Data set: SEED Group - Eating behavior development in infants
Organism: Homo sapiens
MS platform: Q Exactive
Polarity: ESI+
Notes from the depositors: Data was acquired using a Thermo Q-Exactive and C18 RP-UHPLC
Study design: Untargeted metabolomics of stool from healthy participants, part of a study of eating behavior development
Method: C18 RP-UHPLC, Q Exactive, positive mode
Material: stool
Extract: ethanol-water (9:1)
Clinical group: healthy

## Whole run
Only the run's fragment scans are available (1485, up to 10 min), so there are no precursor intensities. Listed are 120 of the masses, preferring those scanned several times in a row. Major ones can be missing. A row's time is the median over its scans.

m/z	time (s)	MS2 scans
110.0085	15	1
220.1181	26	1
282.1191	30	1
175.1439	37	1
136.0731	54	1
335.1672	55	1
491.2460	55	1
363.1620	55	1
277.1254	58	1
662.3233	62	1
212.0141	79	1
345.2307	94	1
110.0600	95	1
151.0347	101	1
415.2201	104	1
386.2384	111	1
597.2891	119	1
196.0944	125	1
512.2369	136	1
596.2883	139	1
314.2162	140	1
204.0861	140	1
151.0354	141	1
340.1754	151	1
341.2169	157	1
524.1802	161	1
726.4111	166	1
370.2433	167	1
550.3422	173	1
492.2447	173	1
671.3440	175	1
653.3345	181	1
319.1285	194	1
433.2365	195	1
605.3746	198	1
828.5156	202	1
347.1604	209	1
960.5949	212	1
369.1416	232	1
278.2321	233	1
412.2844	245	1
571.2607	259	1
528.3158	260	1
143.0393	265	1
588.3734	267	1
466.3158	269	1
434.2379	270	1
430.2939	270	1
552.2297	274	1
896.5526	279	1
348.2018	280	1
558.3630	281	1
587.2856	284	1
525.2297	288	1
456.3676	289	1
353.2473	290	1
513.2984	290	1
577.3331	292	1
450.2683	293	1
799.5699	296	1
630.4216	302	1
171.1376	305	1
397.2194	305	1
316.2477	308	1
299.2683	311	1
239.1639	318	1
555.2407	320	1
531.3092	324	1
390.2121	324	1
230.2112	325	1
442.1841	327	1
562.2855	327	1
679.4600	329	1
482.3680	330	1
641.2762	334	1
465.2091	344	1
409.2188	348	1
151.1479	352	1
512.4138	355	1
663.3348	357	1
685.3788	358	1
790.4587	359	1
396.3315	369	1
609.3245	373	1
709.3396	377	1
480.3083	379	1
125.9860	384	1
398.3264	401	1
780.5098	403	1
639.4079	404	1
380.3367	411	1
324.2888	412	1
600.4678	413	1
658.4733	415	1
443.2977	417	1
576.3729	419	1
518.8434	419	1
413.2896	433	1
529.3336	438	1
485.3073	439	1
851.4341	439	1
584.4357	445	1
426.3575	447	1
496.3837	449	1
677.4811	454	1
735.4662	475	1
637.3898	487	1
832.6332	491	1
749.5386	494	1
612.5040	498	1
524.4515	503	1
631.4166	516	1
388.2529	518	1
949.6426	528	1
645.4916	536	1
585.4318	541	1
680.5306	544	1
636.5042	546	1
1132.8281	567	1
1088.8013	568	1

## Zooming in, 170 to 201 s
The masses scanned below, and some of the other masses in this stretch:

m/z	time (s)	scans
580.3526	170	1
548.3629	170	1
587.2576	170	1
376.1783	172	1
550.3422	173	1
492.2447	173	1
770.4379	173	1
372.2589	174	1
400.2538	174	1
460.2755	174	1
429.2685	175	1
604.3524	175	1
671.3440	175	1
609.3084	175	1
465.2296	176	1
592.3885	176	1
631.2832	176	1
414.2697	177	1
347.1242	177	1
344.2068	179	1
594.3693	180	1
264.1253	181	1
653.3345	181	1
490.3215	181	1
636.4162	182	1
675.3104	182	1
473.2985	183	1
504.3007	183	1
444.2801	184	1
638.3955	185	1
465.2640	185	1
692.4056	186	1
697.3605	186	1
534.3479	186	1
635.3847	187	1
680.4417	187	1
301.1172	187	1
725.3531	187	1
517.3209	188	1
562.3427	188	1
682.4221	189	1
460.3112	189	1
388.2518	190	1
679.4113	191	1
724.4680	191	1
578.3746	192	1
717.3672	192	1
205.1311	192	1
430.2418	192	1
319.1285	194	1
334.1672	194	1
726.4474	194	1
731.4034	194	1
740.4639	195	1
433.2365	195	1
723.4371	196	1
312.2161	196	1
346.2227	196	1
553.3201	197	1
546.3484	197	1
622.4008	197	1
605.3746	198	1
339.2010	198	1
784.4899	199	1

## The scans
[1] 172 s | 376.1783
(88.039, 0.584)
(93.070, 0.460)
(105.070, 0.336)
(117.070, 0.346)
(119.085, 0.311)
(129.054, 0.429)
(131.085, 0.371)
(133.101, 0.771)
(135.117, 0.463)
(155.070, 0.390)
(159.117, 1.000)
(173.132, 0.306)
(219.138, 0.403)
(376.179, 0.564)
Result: Best ion formula, uncertain: C17H30NO6S+.
Peak formulas, by exact mass:
- 376.179 C17H30NO6S+ precursor
- 219.138 C14H19O2+
- 173.132 C13H17+
- 159.117 C12H15+
- 155.070 C8H11O3+
- 135.117 C10H15+
- 131.085 C10H11+
- 129.054 C6H9O3+
- 119.085 C9H11+
- 117.070 C9H9+
- 105.070 C8H9+
- 93.070 C7H9+
- 88.039 C3H6NO2+

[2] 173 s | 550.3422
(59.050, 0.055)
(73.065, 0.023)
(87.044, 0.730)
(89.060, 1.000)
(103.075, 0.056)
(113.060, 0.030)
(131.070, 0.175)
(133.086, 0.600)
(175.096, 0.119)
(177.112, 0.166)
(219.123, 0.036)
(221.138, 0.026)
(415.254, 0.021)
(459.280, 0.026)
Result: Ion C23H52NO13+, likely [M+NH4]+ of C23H48O13; structure open.
Peak formulas, by exact mass:
- 177.112 C8H17O4+
- 175.096 C8H15O4+
- 131.070 C6H11O3+
- 103.075 C5H11O2+
- 89.060 C4H9O2+
- 87.044 C4H7O2+
- 59.050 C3H7O+

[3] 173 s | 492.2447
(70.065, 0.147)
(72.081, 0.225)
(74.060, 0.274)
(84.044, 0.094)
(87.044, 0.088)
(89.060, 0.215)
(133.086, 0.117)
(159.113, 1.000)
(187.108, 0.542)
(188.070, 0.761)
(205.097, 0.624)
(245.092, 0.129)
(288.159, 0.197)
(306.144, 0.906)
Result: Ion C23H34N5O7+, likely [M+H]+ of C23H33N5O7; structure open.
Candidates for C23H33N5O7 [M+H]+, with the chance of each:
- CC(C)C(NC(=O)C(N)CO)C(=O)NC(C(=O)NC(Cc1c[nH]c2ccccc12)C(=O)O)C(C)O (in silico): 0.21
- other: 0.79
Peak formulas, by exact mass:
- 306.144 C15H20N3O4+ loss of C8H14N2O3
- 288.159 C17H22NO3+
- 245.092 C13H13N2O3+
- 205.097 C11H13N2O2+
- 188.070 C11H10NO2+
- 187.108 C8H15N2O3+
- 159.113 C7H15N2O2+
- 89.060 C4H9O2+
- 87.044 C4H7O2+
- 84.044 C4H6NO+
- 74.060 C3H8NO+
- 72.081 C4H10N+
- 70.065 C4H8N+

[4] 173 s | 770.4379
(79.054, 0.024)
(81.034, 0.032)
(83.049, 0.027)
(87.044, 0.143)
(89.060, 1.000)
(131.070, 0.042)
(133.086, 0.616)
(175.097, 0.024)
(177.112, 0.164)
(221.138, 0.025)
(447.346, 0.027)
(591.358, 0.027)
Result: Small ions: 89.060 C4H9O2+, 87.044 C4H7O2+. Often a marker: 89.060 (polyethylene glycol unit); isomers are possible.

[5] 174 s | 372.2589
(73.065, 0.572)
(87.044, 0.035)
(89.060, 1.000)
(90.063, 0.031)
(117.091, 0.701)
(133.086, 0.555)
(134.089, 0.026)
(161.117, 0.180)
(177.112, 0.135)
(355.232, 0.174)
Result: [M+NH4]+ of C16H34O8, probably CCOCCOCCOCCOCCOCCOCCOCCO. Class: Organooxygen compounds.
Candidates for C16H34O8 [M+NH4]+, with the chance of each:
- CCOCCOCCOCCOCCOCCOCCOCCO: 0.73
- other: 0.27
Peak formulas, by exact mass:
- 355.232 C16H35O8+ loss of NH3
- 177.112 C8H17O4+
- 161.117 C8H17O3+ (*CCOCCOCCOCC)
- 117.091 C6H13O2+ (*CCOCCOCC)
- 89.060 C4H9O2+
- 73.065 C4H9O+ (*CCOCC)

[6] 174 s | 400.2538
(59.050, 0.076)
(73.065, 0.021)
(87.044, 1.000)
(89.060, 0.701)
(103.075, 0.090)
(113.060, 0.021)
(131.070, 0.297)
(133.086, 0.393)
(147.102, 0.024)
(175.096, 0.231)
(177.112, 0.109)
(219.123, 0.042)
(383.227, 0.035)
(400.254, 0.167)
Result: Ion C17H38NO9+, likely [M+NH4]+ of C17H34O9; structure open.
Peak formulas, by exact mass:
- 400.254 C17H38NO9+ precursor
- 219.123 C10H19O5+
- 177.112 C8H17O4+
- 175.096 C8H15O4+
- 131.070 C6H11O3+
- 103.075 C5H11O2+
- 89.060 C4H9O2+
- 87.044 C4H7O2+
- 59.050 C3H7O+

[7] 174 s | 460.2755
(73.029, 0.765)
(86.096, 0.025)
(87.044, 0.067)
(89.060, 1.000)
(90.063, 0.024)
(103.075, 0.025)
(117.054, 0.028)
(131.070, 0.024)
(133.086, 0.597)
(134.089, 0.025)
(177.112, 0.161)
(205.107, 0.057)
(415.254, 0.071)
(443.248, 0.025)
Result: Ion C19H42NO11+, likely [M+NH4]+ of C19H38O11; structure open. Class: Carboxylic acids and derivatives.
Candidates for C19H38O11 [M+NH4]+, with the chance of each:
- O=COCCOCCOCCOCCOCCOCCOCCOCCOCCO (in silico): 0.21
- other: 0.79
Peak formulas, by exact mass:
- 415.254 C18H39O10+ loss of CH3NO
- 205.107 C9H17O5+
- 177.112 C8H17O4+
- 89.060 C4H9O2+
- 87.044 C4H7O2+
- 73.029 C3H5O2+

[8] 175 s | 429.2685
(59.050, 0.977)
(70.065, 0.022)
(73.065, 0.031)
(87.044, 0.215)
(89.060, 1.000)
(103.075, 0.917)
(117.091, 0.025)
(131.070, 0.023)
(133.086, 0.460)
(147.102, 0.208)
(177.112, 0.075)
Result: Tentatively nonaethylene glycol monomethyl ether, COCCOCCOCCOCCOCCOCCOCCOCCOCCO (C19H40O10, [M+H]+). Class: Organooxygen compounds.
Candidates for C19H40O10 [M+H]+, with the chance of each:
- nonaethylene glycol monomethyl ether, COCCOCCOCCOCCOCCOCCOCCOCCOCCO: 0.52
- other: 0.48
Peak formulas, by exact mass:
- 177.112 C8H17O4+
- 147.102 C7H15O3+
- 103.075 C5H11O2+
- 89.060 C4H9O2+
- 87.044 C4H7O2+
- 59.050 C3H7O+

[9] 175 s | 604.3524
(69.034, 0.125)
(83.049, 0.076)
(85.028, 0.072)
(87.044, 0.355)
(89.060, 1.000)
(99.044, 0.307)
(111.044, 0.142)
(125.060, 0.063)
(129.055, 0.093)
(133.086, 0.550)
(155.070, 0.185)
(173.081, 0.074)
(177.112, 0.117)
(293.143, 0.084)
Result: Ion C26H54NO14+, likely [M+NH4]+ of C26H50O14; structure open.
Peak formulas, by exact mass:
- 177.112 C8H17O4+
- 173.081 C8H13O4+
- 155.070 C8H11O3+
- 129.055 C6H9O3+
- 125.060 C7H9O2+
- 111.044 C6H7O2+
- 99.044 C5H7O2+
- 89.060 C4H9O2+
- 87.044 C4H7O2+
- 85.028 C4H5O2+
- 83.049 C5H7O+
- 69.034 C4H5O+

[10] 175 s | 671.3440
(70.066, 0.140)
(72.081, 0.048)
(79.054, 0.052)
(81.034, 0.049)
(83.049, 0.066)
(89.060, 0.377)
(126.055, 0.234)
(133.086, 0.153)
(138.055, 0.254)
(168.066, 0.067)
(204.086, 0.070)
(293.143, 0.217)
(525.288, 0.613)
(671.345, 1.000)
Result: Neutral losses: C6H10O4 to 525.288. Small ions: 168.066 C8H10NO3+, 138.055 C7H8NO2+, 126.055 C6H8NO2+, 89.060 C4H9O2+, 83.049 C5H7O+, 81.034 C5H5O+, 79.054 C6H7+, 72.081 C4H10N+, 70.066 C4H8N+. Often a marker: 89.060 (polyethylene glycol unit), 70.066 (proline immonium); isomers are possible.

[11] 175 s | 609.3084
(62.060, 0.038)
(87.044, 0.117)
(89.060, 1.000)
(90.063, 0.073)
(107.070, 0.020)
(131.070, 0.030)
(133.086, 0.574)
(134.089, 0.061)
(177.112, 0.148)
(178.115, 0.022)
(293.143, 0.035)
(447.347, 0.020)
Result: Comes out with scan 9, and the two masses fit one molecule, C26H50O14, as [M+NH4]+ there and [M+Na]+ here. So this ion is probably C26H50NaO14+.
Peak formulas, by exact mass:
- 177.112 C8H17O4+
- 89.060 C4H9O2+
- 87.044 C4H7O2+

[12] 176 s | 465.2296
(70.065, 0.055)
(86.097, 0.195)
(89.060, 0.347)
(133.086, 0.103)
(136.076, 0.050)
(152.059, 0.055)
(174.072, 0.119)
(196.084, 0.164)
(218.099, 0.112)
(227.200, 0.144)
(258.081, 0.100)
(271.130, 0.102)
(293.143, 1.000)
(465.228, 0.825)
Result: Elutes with scan 7, and together they fit one molecule, C19H38O11, as [M+NH4]+ there and [M+Na]+ here. Without that clue: Small ions: 136.076 C8H10NO+, 89.060 C4H9O2+, 86.097 C5H12N+, 70.065 C4H8N+. Often a marker: 89.060 (polyethylene glycol unit), 86.097 (leucine or isoleucine immonium); isomers are possible.

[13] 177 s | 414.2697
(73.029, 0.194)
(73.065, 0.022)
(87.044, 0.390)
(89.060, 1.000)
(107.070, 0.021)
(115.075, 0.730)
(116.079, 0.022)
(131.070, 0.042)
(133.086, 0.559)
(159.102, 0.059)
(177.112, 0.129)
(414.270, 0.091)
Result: Ion C18H40NO9+, likely [M+NH4]+ of C18H36O9; structure open. Class: Organooxygen compounds.
Candidates for C18H36O9 [M+NH4]+, with the chance of each:
- C=COCCOCCOCCOCCOCCOCCOCCOCCO: 0.46
- CCCC(=O)OCCOCCOCCOCCOCCOCCOCCO: 0.05
- 1,4,7,10,13,16,19,22,25-nonaoxacycloheptacosane, C1COCCOCCOCCOCCOCCOCCOCCOCCO1: 0.03
- other: 0.46
Peak formulas, by exact mass:
- 414.270 C18H40NO9+ precursor
- 177.112 C8H17O4+
- 159.102 C8H15O3+
- 131.070 C6H11O3+
- 115.075 C6H11O2+
- 89.060 C4H9O2+
- 87.044 C4H7O2+
- 73.029 C3H5O2+

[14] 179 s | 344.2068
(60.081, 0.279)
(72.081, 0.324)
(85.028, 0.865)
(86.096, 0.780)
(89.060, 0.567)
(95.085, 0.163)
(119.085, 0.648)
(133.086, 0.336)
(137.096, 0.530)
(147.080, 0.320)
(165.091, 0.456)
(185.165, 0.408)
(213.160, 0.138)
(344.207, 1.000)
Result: Lipid: CAR 10:2;O2 (C17H29NO6, [M+H]+).
Peak formulas, by exact mass:
- 344.207 C17H30NO6+ precursor
- 165.091 C10H13O2+ loss of C7H17NO4
- 147.080 C10H11O+
- 137.096 C9H13O+
- 119.085 C9H11+
- 95.085 C7H11+
- 89.060 C4H9O2+
- 86.096 C5H12N+
- 85.028 C4H5O2+
- 72.081 C4H10N+
- 60.081 C3H10N+

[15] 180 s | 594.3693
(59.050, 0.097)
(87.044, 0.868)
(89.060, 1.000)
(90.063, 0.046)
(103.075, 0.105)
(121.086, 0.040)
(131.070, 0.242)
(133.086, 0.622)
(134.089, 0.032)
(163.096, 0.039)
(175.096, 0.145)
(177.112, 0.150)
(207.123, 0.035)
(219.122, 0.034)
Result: Ion C25H56NO14+, likely [M+NH4]+ of C25H52O14; structure open.
Peak formulas, by exact mass:
- 177.112 C8H17O4+
- 175.096 C8H15O4+
- 131.070 C6H11O3+
- 121.086 C5H13O3+
- 103.075 C5H11O2+
- 89.060 C4H9O2+
- 87.044 C4H7O2+
- 59.050 C3H7O+

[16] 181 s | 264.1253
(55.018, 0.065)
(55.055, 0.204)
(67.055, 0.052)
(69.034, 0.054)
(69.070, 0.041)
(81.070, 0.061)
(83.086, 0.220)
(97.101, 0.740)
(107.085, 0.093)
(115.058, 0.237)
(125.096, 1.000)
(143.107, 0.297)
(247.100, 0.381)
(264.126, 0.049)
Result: The ion is C11H22NO4S+. Class: Carboxylic acids and derivatives.
Peak formulas, by exact mass:
- 264.126 C11H22NO4S+ precursor
- 247.100 C11H19O4S+ loss of NH3
- 143.107 C8H15O2+ loss of C3H7NO2S
- 125.096 C8H13O+ loss of C3H9NO3S
- 115.058 C6H11S+ loss of C5H11NO4
- 107.085 C8H11+
- 97.101 C7H13+ loss of C4H9NO4S
- 83.086 C6H11+ loss of C5H11NO4S
- 81.070 C6H9+ loss of C5H13NO4S
- 69.070 C5H9+ loss of C6H13NO4S
- 69.034 C4H5O+ loss of C7H17NO3S
- 67.055 C5H7+ loss of C6H15NO4S
- 55.055 C4H7+
- 55.018 C3H3O+

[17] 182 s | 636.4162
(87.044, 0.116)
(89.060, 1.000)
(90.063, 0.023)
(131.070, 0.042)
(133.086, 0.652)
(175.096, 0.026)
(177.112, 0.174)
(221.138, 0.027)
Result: Ion C28H62NO14+, likely [M+NH4]+ of C28H58O14; structure open. Class: Organooxygen compounds.
Candidates for C28H58O14 [M+NH4]+, with the chance of each:
- CCOCCOCCOCCOCCOCCOCCOCCOCCOCCOCCOCCOCCOCCO: 0.19
- OCCOCCOCCOCCOCCOCCOCCCCOCCOCCOCCOCCOCCOCCO (in silico): 0.13
- other: 0.68
Peak formulas, by exact mass:
- 177.112 C8H17O4+
- 131.070 C6H11O3+
- 89.060 C4H9O2+
- 87.044 C4H7O2+

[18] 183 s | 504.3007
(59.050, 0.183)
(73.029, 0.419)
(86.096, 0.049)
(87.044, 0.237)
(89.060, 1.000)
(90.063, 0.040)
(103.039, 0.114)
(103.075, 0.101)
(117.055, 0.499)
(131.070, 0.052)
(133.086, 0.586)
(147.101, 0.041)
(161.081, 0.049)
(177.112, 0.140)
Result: Ion C21H46NO12+, likely [M+NH4]+ of C21H42O12; structure open. Class: Carboxylic acids and derivatives.
Candidates for C21H42O12 [M+NH4]+, with the chance of each:
- O=C(O)CCOCCOCCOCCOCCOCCOCCOCCOCCOCCO: 0.14
- COC(=O)COCCOCCOCCOCCOCCOCCOCCOCCOCCO: 0.07
- other: 0.79
Peak formulas, by exact mass:
- 177.112 C8H17O4+
- 161.081 C7H13O4+
- 147.101 C7H15O3+
- 131.070 C6H11O3+
- 117.055 C5H9O3+
- 103.075 C5H11O2+
- 103.039 C4H7O3+
- 89.060 C4H9O2+
- 87.044 C4H7O2+
- 73.029 C3H5O2+
- 59.050 C3H7O+

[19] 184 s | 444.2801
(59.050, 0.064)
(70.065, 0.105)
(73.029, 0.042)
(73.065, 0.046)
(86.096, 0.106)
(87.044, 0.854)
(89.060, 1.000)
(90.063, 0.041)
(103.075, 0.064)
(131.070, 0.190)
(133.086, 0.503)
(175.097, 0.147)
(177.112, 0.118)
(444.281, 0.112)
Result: Ion C19H42NO10+, likely [M+NH4]+ of C19H38O10; structure open.
Candidates for C19H38O10 [M+NH4]+, with the chance of each:
- COCCOCCOCCOCCOCCOCCOCCOCCC(=O)OC: 0.14
- OCCOCCOCCOCCOCCOCCOCCOCCOCC1CO1: 0.05
- other: 0.81
Peak formulas, by exact mass:
- 444.281 C19H42NO10+ precursor
- 177.112 C8H17O4+
- 175.097 C8H15O4+
- 131.070 C6H11O3+
- 103.075 C5H11O2+
- 89.060 C4H9O2+
- 87.044 C4H7O2+
- 73.065 C4H9O+
- 73.029 C3H5O2+
- 59.050 C3H7O+

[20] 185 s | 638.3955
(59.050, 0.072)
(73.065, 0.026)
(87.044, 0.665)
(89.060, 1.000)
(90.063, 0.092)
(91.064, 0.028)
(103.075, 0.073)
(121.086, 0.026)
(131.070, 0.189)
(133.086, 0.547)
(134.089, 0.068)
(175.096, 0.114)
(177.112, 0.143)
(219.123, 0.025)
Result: Ion C27H60NO15+, likely [M+NH4]+ of C27H56O15; structure open.
Peak formulas, by exact mass:
- 177.112 C8H17O4+
- 175.096 C8H15O4+
- 131.070 C6H11O3+
- 103.075 C5H11O2+
- 89.060 C4H9O2+
- 87.044 C4H7O2+
- 59.050 C3H7O+

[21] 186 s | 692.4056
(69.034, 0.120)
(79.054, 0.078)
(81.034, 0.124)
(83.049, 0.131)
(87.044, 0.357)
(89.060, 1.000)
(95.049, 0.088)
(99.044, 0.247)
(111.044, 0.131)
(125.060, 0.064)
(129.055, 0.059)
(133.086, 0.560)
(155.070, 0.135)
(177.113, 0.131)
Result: Ion C30H62NO16+, likely [M+NH4]+ of C30H58O16; structure open.
Candidates for C30H58O16 [M+NH4]+, with the chance of each:
- OCCOCCOCCOCCOCCOCCOC1COC2C(OCCOCCOCCOCCOCCOCCO)COC12 (in silico): 0.13
- O=C(O)CCCCC(=O)OCCOCCOCCOCCOCCOCCOCCOCCOCCOCCOCCOCCO: 0.05
- O=C(CCCCC(=O)OCCOCCOCCOCCOCCOCCO)OCCOCCOCCOCCOCCOCCO (in silico): 0.03
- other: 0.79
Peak formulas, by exact mass:
- 177.113 C8H17O4+
- 155.070 C8H11O3+
- 129.055 C6H9O3+
- 125.060 C7H9O2+
- 111.044 C6H7O2+
- 99.044 C5H7O2+
- 95.049 C6H7O+
- 89.060 C4H9O2+
- 87.044 C4H7O2+
- 83.049 C5H7O+
- 81.034 C5H5O+
- 79.054 C6H7+
- 69.034 C4H5O+

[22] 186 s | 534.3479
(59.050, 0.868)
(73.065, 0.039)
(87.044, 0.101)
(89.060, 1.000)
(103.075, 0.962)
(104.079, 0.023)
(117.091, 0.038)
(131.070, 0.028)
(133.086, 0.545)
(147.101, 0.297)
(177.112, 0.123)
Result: [M+NH4]+ of C23H48O12, probably COCCOCCOCCOCCOCCOCCOCCOCCOCCOCCOCCO. Class: Organooxygen compounds.
Candidates for C23H48O12 [M+NH4]+, with the chance of each:
- COCCOCCOCCOCCOCCOCCOCCOCCOCCOCCOCCO: 0.72
- other: 0.28
Peak formulas, by exact mass:
- 177.112 C8H17O4+
- 147.101 C7H15O3+ (*CCOCCOCCOC)
- 103.075 C5H11O2+ (*CCOCCOC)
- 89.060 C4H9O2+
- 87.044 C4H7O2+
- 59.050 C3H7O+

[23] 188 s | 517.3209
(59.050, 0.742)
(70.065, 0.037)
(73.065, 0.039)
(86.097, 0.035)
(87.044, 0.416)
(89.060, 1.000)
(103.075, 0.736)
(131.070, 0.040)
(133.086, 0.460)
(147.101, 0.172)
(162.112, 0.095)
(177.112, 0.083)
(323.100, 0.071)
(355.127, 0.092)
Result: Appears at about the same time as scan 22, and the two masses fit one molecule, C23H48O12, as [M+NH4]+ there and [M+H]+ here. Tentatively COCCOCCOCCOCCOCCOCCOCCOCCOCCOCCOCCO (C23H48O12, [M+H]+). Class: Organooxygen compounds.
Candidates for C23H48O12 [M+H]+, with the chance of each:
- COCCOCCOCCOCCOCCOCCOCCOCCOCCOCCOCCO: 0.64
- other: 0.36
Peak formulas, by exact mass:
- 177.112 C8H17O4+
- 147.101 C7H15O3+
- 131.070 C6H11O3+
- 103.075 C5H11O2+
- 89.060 C4H9O2+
- 87.044 C4H7O2+
- 59.050 C3H7O+

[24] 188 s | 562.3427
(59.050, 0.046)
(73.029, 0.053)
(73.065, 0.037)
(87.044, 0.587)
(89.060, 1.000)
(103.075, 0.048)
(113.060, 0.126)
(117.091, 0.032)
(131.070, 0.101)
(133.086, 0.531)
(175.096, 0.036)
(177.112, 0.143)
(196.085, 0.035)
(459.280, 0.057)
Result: Ion C24H52NO13+, likely [M+NH4]+ of C24H48O13; structure open.
Candidates for C24H48O13 [M+NH4]+, with the chance of each:
- COC(=O)CCOCCOCCOCCOCCOCCOCCOCCOCCOCCOCCO: 0.40
- O=C(O)CCCOCCOCCOCCOCCOCCOCCOCCOCCOCCOCCO (in silico): 0.04
- other: 0.56
Peak formulas, by exact mass:
- 459.280 C20H43O11+ loss of C4H9NO2
- 177.112 C8H17O4+
- 131.070 C6H11O3+
- 113.060 C6H9O2+
- 103.075 C5H11O2+
- 89.060 C4H9O2+
- 87.044 C4H7O2+
- 73.029 C3H5O2+
- 59.050 C3H7O+

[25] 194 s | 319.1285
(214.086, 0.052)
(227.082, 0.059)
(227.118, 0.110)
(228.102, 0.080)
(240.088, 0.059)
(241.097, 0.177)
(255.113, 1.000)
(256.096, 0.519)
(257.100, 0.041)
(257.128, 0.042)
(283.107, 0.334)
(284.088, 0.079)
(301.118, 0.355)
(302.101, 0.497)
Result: Ion C16H19N2O5+, likely [M+H]+ of C16H18N2O5; structure open.
Candidates for C16H18N2O5 [M+H]+, with the chance of each:
- C=CC1=C(C)C(=O)NC1=CC1(O)NC(=O)C(CCC(=O)O)=C1C: 0.16
- C=CC1=C(C)C(=O)NC1(O)C=C1NC(=O)C(CCC(=O)O)=C1C: 0.15
- C=CC1=C(C)C(O)(C=C2NC(=O)C(CCC(=O)O)=C2C)NC1=O: 0.12
- C=CC1=C(C)C(=CC2(O)NC(=O)C(CCC(=O)O)=C2C)NC1=O: 0.12
- other: 0.45
Peak formulas, by exact mass:
- 302.101 C16H16NO5+ loss of NH3
- 301.118 C16H17N2O4+ loss of H2O
- 283.107 C16H15N2O3+ loss of 2 H2O
- 257.128 C15H17N2O2+ loss of CH2O3
- 256.096 C15H14NO3+ loss of CH5NO2
- 255.113 C15H15N2O2+ loss of CH2O2 + H2O
- 241.097 C14H13N2O2+ loss of C2H6O3
- 228.102 C14H14NO2+ loss of C2H5NO3
- 227.118 C14H15N2O+ loss of C2H4O4
- 227.082 C13H11N2O2+ loss of C3H8O3
- 214.086 C13H12NO2+ loss of C3H7NO3

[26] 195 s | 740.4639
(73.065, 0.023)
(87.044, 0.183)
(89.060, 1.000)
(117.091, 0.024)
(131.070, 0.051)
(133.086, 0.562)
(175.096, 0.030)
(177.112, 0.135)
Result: [M+NH4]+ of C32H66O17, probably HO-PEG16-OH, OCCOCCOCCOCCOCCOCCOCCOCCOCCOCCOCCOCCOCCOCCOCCOCCO. Class: Organooxygen compounds.
Candidates for C32H66O17 [M+NH4]+, with the chance of each:
- HO-PEG16-OH, OCCOCCOCCOCCOCCOCCOCCOCCOCCOCCOCCOCCOCCOCCOCCOCCO: 0.84
- other: 0.16
Peak formulas, by exact mass:
- 177.112 C8H17O4+ (*CCOCCOCCOCCO)
- 131.070 C6H11O3+
- 89.060 C4H9O2+ (*CCOCCO)
- 87.044 C4H7O2+

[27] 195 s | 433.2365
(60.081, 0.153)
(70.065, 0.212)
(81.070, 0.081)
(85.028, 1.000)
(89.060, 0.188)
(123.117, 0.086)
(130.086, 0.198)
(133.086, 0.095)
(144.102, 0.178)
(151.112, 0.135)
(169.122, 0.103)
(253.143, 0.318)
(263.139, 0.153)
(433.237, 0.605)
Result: Ion C20H37N2O6S+, likely [M+H]+ of C20H36N2O6S; structure open.
Candidates for C20H36N2O6S [M+H]+, with the chance of each:
- CCCCCC=CC(CC(=O)OC(CC(=O)[O-])C[N+](C)(C)C)SCC(N)C(=O)O (in silico): 0.14
- CCCCCC=CC(CC(=O)OC(CCC(=O)[O-])[N+](C)(C)C)SCC(N)C(=O)O (in silico): 0.03
- other: 0.83
Peak formulas, by exact mass:
- 433.237 C20H37N2O6S+ precursor
- 253.143 C14H21O4+ loss of C6H16N2O2S
- 169.122 C10H17O2+
- 151.112 C10H15O+
- 144.102 C7H14NO2+
- 130.086 C6H12NO2+
- 123.117 C9H15+
- 89.060 C4H9O2+
- 85.028 C4H5O2+
- 81.070 C6H9+
- 70.065 C4H8N+
- 60.081 C3H10N+

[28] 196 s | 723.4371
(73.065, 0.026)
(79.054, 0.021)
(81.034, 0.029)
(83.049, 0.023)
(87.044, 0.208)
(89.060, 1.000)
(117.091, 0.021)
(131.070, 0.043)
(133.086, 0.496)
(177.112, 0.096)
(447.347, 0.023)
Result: Elutes with scan 26, and together they fit one molecule, C32H66O17, as [M+NH4]+ there and [M+H]+ here. [M+H]+ of C32H66O17: HO-PEG16-OH, OCCOCCOCCOCCOCCOCCOCCOCCOCCOCCOCCOCCOCCOCCOCCOCCO. Class: Organooxygen compounds.
Candidates for C32H66O17 [M+H]+, with the chance of each:
- HO-PEG16-OH, OCCOCCOCCOCCOCCOCCOCCOCCOCCOCCOCCOCCOCCOCCOCCOCCO: 0.95
- other: 0.05
Peak formulas, by exact mass:
- 177.112 C8H17O4+ (*CCOCCOCCOCCO)
- 131.070 C6H11O3+
- 89.060 C4H9O2+ (*CCOCCO)
- 87.044 C4H7O2+

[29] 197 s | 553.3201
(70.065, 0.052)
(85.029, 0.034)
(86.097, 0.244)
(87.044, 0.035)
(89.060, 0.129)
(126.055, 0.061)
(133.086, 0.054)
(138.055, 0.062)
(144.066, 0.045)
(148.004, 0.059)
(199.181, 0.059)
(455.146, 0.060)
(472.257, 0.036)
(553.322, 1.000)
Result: Small ions: 144.066 C6H10NO3+, 138.055 C7H8NO2+, 126.055 C6H8NO2+, 89.060 C4H9O2+, 87.044 C4H7O2+, 86.097 C5H12N+, 85.029 C4H5O2+, 70.065 C4H8N+. Often a marker: 89.060 (polyethylene glycol unit), 86.097 (leucine or isoleucine immonium), 70.065 (proline immonium); isomers are possible.

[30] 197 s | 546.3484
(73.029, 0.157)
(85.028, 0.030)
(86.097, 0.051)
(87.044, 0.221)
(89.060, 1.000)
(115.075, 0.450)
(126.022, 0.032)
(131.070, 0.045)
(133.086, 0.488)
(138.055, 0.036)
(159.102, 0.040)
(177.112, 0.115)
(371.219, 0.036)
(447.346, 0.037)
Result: Tentatively C=COCCOCCOCCOCCOCCOCCOCCOCCOCCOCCOCCO (C24H48O12, [M+NH4]+).
Candidates for C24H48O12 [M+NH4]+, with the chance of each:
- C=COCCOCCOCCOCCOCCOCCOCCOCCOCCOCCOCCO: 0.53
- other: 0.47
Peak formulas, by exact mass:
- 177.112 C8H17O4+
- 131.070 C6H11O3+
- 115.075 C6H11O2+
- 89.060 C4H9O2+
- 87.044 C4H7O2+
- 73.029 C3H5O2+

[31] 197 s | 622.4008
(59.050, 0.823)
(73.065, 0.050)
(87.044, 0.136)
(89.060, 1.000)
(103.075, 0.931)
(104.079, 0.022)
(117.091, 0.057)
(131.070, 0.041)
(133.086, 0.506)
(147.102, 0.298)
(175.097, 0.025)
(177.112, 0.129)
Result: Tentatively COCCOCCOCCOCCOCCOCCOCCOCCOCCOCCOCCOCCOCCO (C27H56O14, [M+NH4]+). Class: Organooxygen compounds.
Candidates for C27H56O14 [M+NH4]+, with the chance of each:
- COCCOCCOCCOCCOCCOCCOCCOCCOCCOCCOCCOCCOCCO: 0.65
- other: 0.35
Peak formulas, by exact mass:
- 177.112 C8H17O4+
- 147.102 C7H15O3+
- 131.070 C6H11O3+
- 117.091 C6H13O2+
- 103.075 C5H11O2+
- 89.060 C4H9O2+
- 87.044 C4H7O2+
- 73.065 C4H9O+
- 59.050 C3H7O+

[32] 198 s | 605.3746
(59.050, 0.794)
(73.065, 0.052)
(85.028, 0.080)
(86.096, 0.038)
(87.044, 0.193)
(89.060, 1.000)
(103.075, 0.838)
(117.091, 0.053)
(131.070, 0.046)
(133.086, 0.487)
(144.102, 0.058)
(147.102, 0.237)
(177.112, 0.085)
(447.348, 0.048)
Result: Comes out with scan 31, and the two masses fit one molecule, C27H56O14, as [M+NH4]+ there and [M+H]+ here. Tentatively COCCOCCOCCOCCOCCOCCOCCOCCOCCOCCOCCOCCOCCO (C27H56O14, [M+H]+). Class: Organooxygen compounds.
Candidates for C27H56O14 [M+H]+, with the chance of each:
- COCCOCCOCCOCCOCCOCCOCCOCCOCCOCCOCCOCCOCCO: 0.58
- other: 0.42
Peak formulas, by exact mass:
- 177.112 C8H17O4+
- 147.102 C7H15O3+
- 131.070 C6H11O3+
- 117.091 C6H13O2+
- 103.075 C5H11O2+
- 89.060 C4H9O2+
- 87.044 C4H7O2+
- 85.028 C4H5O2+
- 73.065 C4H9O+
- 59.050 C3H7O+

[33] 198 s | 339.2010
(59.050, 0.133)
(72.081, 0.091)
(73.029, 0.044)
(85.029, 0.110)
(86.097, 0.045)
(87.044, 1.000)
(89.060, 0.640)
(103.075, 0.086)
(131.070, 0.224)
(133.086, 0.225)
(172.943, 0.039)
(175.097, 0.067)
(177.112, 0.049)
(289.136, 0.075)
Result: Ion C15H31O8+, likely [M+H]+ of C15H30O8; structure open.
Candidates for C15H30O8 [M+H]+, with the chance of each:
- COCCOCCOCCOCCOCCOCCC(=O)OC: 0.32
- other: 0.68
Peak formulas, by exact mass:
- 177.112 C8H17O4+ loss of C7H14O4
- 175.097 C8H15O4+ loss of C7H16O4
- 131.070 C6H11O3+
- 103.075 C5H11O2+
- 89.060 C4H9O2+
- 87.044 C4H7O2+
- 85.029 C4H5O2+
- 73.029 C3H5O2+
- 59.050 C3H7O+

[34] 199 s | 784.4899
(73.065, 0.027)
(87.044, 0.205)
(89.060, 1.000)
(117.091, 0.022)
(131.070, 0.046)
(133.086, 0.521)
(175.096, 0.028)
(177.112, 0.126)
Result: [M+NH4]+ of C34H70O18, probably HO-PEG17-OH, OCCOCCOCCOCCOCCOCCOCCOCCOCCOCCOCCOCCOCCOCCOCCOCCOCCO. Class: Organooxygen compounds.
Candidates for C34H70O18 [M+NH4]+, with the chance of each:
- HO-PEG17-OH, OCCOCCOCCOCCOCCOCCOCCOCCOCCOCCOCCOCCOCCOCCOCCOCCOCCO: 0.87
- other: 0.13
Peak formulas, by exact mass:
- 177.112 C8H17O4+ (*CCOCCOCCOCCO)
- 131.070 C6H11O3+
- 89.060 C4H9O2+ (*CCOCCO)
- 87.044 C4H7O2+

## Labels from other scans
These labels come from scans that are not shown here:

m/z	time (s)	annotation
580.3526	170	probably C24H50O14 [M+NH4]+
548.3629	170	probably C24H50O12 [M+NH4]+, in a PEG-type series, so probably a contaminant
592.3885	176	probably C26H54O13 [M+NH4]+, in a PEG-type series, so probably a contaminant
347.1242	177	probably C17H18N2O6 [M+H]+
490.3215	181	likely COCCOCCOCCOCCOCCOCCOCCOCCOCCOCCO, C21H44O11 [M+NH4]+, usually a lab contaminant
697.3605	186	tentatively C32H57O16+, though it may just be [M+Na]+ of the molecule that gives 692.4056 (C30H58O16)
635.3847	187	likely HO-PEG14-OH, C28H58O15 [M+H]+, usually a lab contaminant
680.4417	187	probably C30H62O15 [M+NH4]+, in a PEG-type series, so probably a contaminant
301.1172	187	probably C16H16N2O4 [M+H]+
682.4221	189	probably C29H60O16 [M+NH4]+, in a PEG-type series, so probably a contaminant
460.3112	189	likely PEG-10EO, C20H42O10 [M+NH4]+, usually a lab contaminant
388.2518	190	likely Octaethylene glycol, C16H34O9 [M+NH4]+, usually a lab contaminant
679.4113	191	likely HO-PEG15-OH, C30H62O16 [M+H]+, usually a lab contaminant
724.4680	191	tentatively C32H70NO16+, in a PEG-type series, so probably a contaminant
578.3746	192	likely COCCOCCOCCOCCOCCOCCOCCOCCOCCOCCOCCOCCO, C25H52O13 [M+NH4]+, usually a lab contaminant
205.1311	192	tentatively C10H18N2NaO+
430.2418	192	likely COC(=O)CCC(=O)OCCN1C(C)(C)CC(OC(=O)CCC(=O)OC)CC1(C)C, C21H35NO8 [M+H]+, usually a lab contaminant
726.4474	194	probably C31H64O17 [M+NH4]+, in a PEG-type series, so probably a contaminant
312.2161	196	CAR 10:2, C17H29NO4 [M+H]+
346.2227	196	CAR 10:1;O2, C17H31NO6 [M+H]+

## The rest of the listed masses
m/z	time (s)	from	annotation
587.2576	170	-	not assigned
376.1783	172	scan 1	tentatively C17H30NO6S+
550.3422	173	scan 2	probably C23H48O13 [M+NH4]+, in a PEG-type series, so probably a contaminant
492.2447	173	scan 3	probably C23H33N5O7 [M+H]+
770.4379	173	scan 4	not assigned
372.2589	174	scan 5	likely CCOCCOCCOCCOCCOCCOCCOCCO, C16H34O8 [M+NH4]+, usually a lab contaminant
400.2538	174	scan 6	probably C17H34O9 [M+NH4]+
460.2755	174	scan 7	probably C19H38O11 [M+NH4]+
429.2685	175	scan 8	tentatively nonaethylene glycol monomethyl ether, C19H40O10 [M+H]+, usually a lab contaminant
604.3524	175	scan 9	probably C26H50O14 [M+NH4]+
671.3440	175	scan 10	not assigned
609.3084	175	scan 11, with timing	probably [M+Na]+ of the molecule that gives 604.3524 (C26H50O14)
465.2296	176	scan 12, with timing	probably [M+Na]+ of the molecule that gives 460.2755 (C19H38O11)
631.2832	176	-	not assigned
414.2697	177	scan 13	probably C18H36O9 [M+NH4]+
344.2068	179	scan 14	CAR 10:2;O2, C17H29NO6 [M+H]+
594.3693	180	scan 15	probably C25H52O14 [M+NH4]+, in a PEG-type series, so probably a contaminant
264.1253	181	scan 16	C11H22NO4S+
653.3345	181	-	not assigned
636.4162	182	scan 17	probably C28H58O14 [M+NH4]+, in a PEG-type series, so probably a contaminant
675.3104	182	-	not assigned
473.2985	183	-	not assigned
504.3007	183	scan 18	probably C21H42O12 [M+NH4]+
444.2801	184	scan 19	probably C19H38O10 [M+NH4]+
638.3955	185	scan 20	probably C27H56O15 [M+NH4]+, in a PEG-type series, so probably a contaminant
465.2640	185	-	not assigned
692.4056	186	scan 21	probably C30H58O16 [M+NH4]+
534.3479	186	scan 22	likely COCCOCCOCCOCCOCCOCCOCCOCCOCCOCCOCCO, C23H48O12 [M+NH4]+, usually a lab contaminant
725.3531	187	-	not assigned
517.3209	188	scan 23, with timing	probably [M+H]+ of the molecule that gives 534.3479 (likely COCCOCCOCCOCCOCCOCCOCCOCCOCCOCCOCCO), usually a lab contaminant
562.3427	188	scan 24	probably C24H48O13 [M+NH4]+
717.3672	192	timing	probably [M+K]+ of the molecule that gives 679.4113 (likely HO-PEG15-OH), usually a lab contaminant
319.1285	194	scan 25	probably C16H18N2O5 [M+H]+
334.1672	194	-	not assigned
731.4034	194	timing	probably [M+Na]+ of the molecule that gives 726.4474 (C31H64O17), in a PEG-type series, so probably a contaminant
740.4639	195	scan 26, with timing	probably [M+NH4]+ of the molecule that gives 723.4371 (HO-PEG16-OH), usually a lab contaminant
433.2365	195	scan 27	probably C20H36N2O6S [M+H]+
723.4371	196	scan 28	HO-PEG16-OH, C32H66O17 [M+H]+, usually a lab contaminant
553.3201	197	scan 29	not assigned
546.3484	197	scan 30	tentatively C=COCCOCCOCCOCCOCCOCCOCCOCCOCCOCCOCCO, C24H48O12 [M+NH4]+, usually a lab contaminant
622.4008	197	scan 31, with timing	probably [M+NH4]+ of the molecule that gives 605.3746 (tentatively COCCOCCOCCOCCOCCOCCOCCOCCOCCOCCOCCOCCOCCO), usually a lab contaminant
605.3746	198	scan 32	tentatively COCCOCCOCCOCCOCCOCCOCCOCCOCCOCCOCCOCCOCCO, C27H56O14 [M+H]+, usually a lab contaminant
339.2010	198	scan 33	probably C15H30O8 [M+H]+
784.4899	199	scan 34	likely HO-PEG17-OH, C34H70O18 [M+NH4]+, usually a lab contaminant

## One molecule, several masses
- At 174 s, 2 masses probably come from one molecule, C19H38O11: 460.2755 [M+NH4]+ and 465.2296 [M+Na]+.
- At 175 s, 2 masses probably come from one molecule, C26H50O14: 604.3524 [M+NH4]+ and 609.3084 [M+Na]+.
- At 186 s, 2 masses probably come from one molecule, likely COCCOCCOCCOCCOCCOCCOCCOCCOCCOCCOCCO (C23H48O12), usually a lab contaminant: 534.3479 [M+NH4]+ and 517.3209 [M+H]+.
- At 191 s, 2 masses probably come from one molecule, likely HO-PEG15-OH (C30H62O16), usually a lab contaminant: 679.4113 [M+H]+ and 717.3672 [M+K]+.
- At 194 s, 2 masses probably come from one molecule, C31H64O17, in a PEG-type series, so probably a contaminant: 726.4474 [M+NH4]+ and 731.4034 [M+Na]+.
- At 196 s, 2 masses probably come from one molecule, HO-PEG16-OH (C32H66O17), usually a lab contaminant: 723.4371 [M+H]+ and 740.4639 [M+NH4]+.
- At 198 s, 2 masses probably come from one molecule, tentatively COCCOCCOCCOCCOCCOCCOCCOCCOCCOCCOCCOCCOCCO (C27H56O14), usually a lab contaminant: 605.3746 [M+H]+ and 622.4008 [M+NH4]+.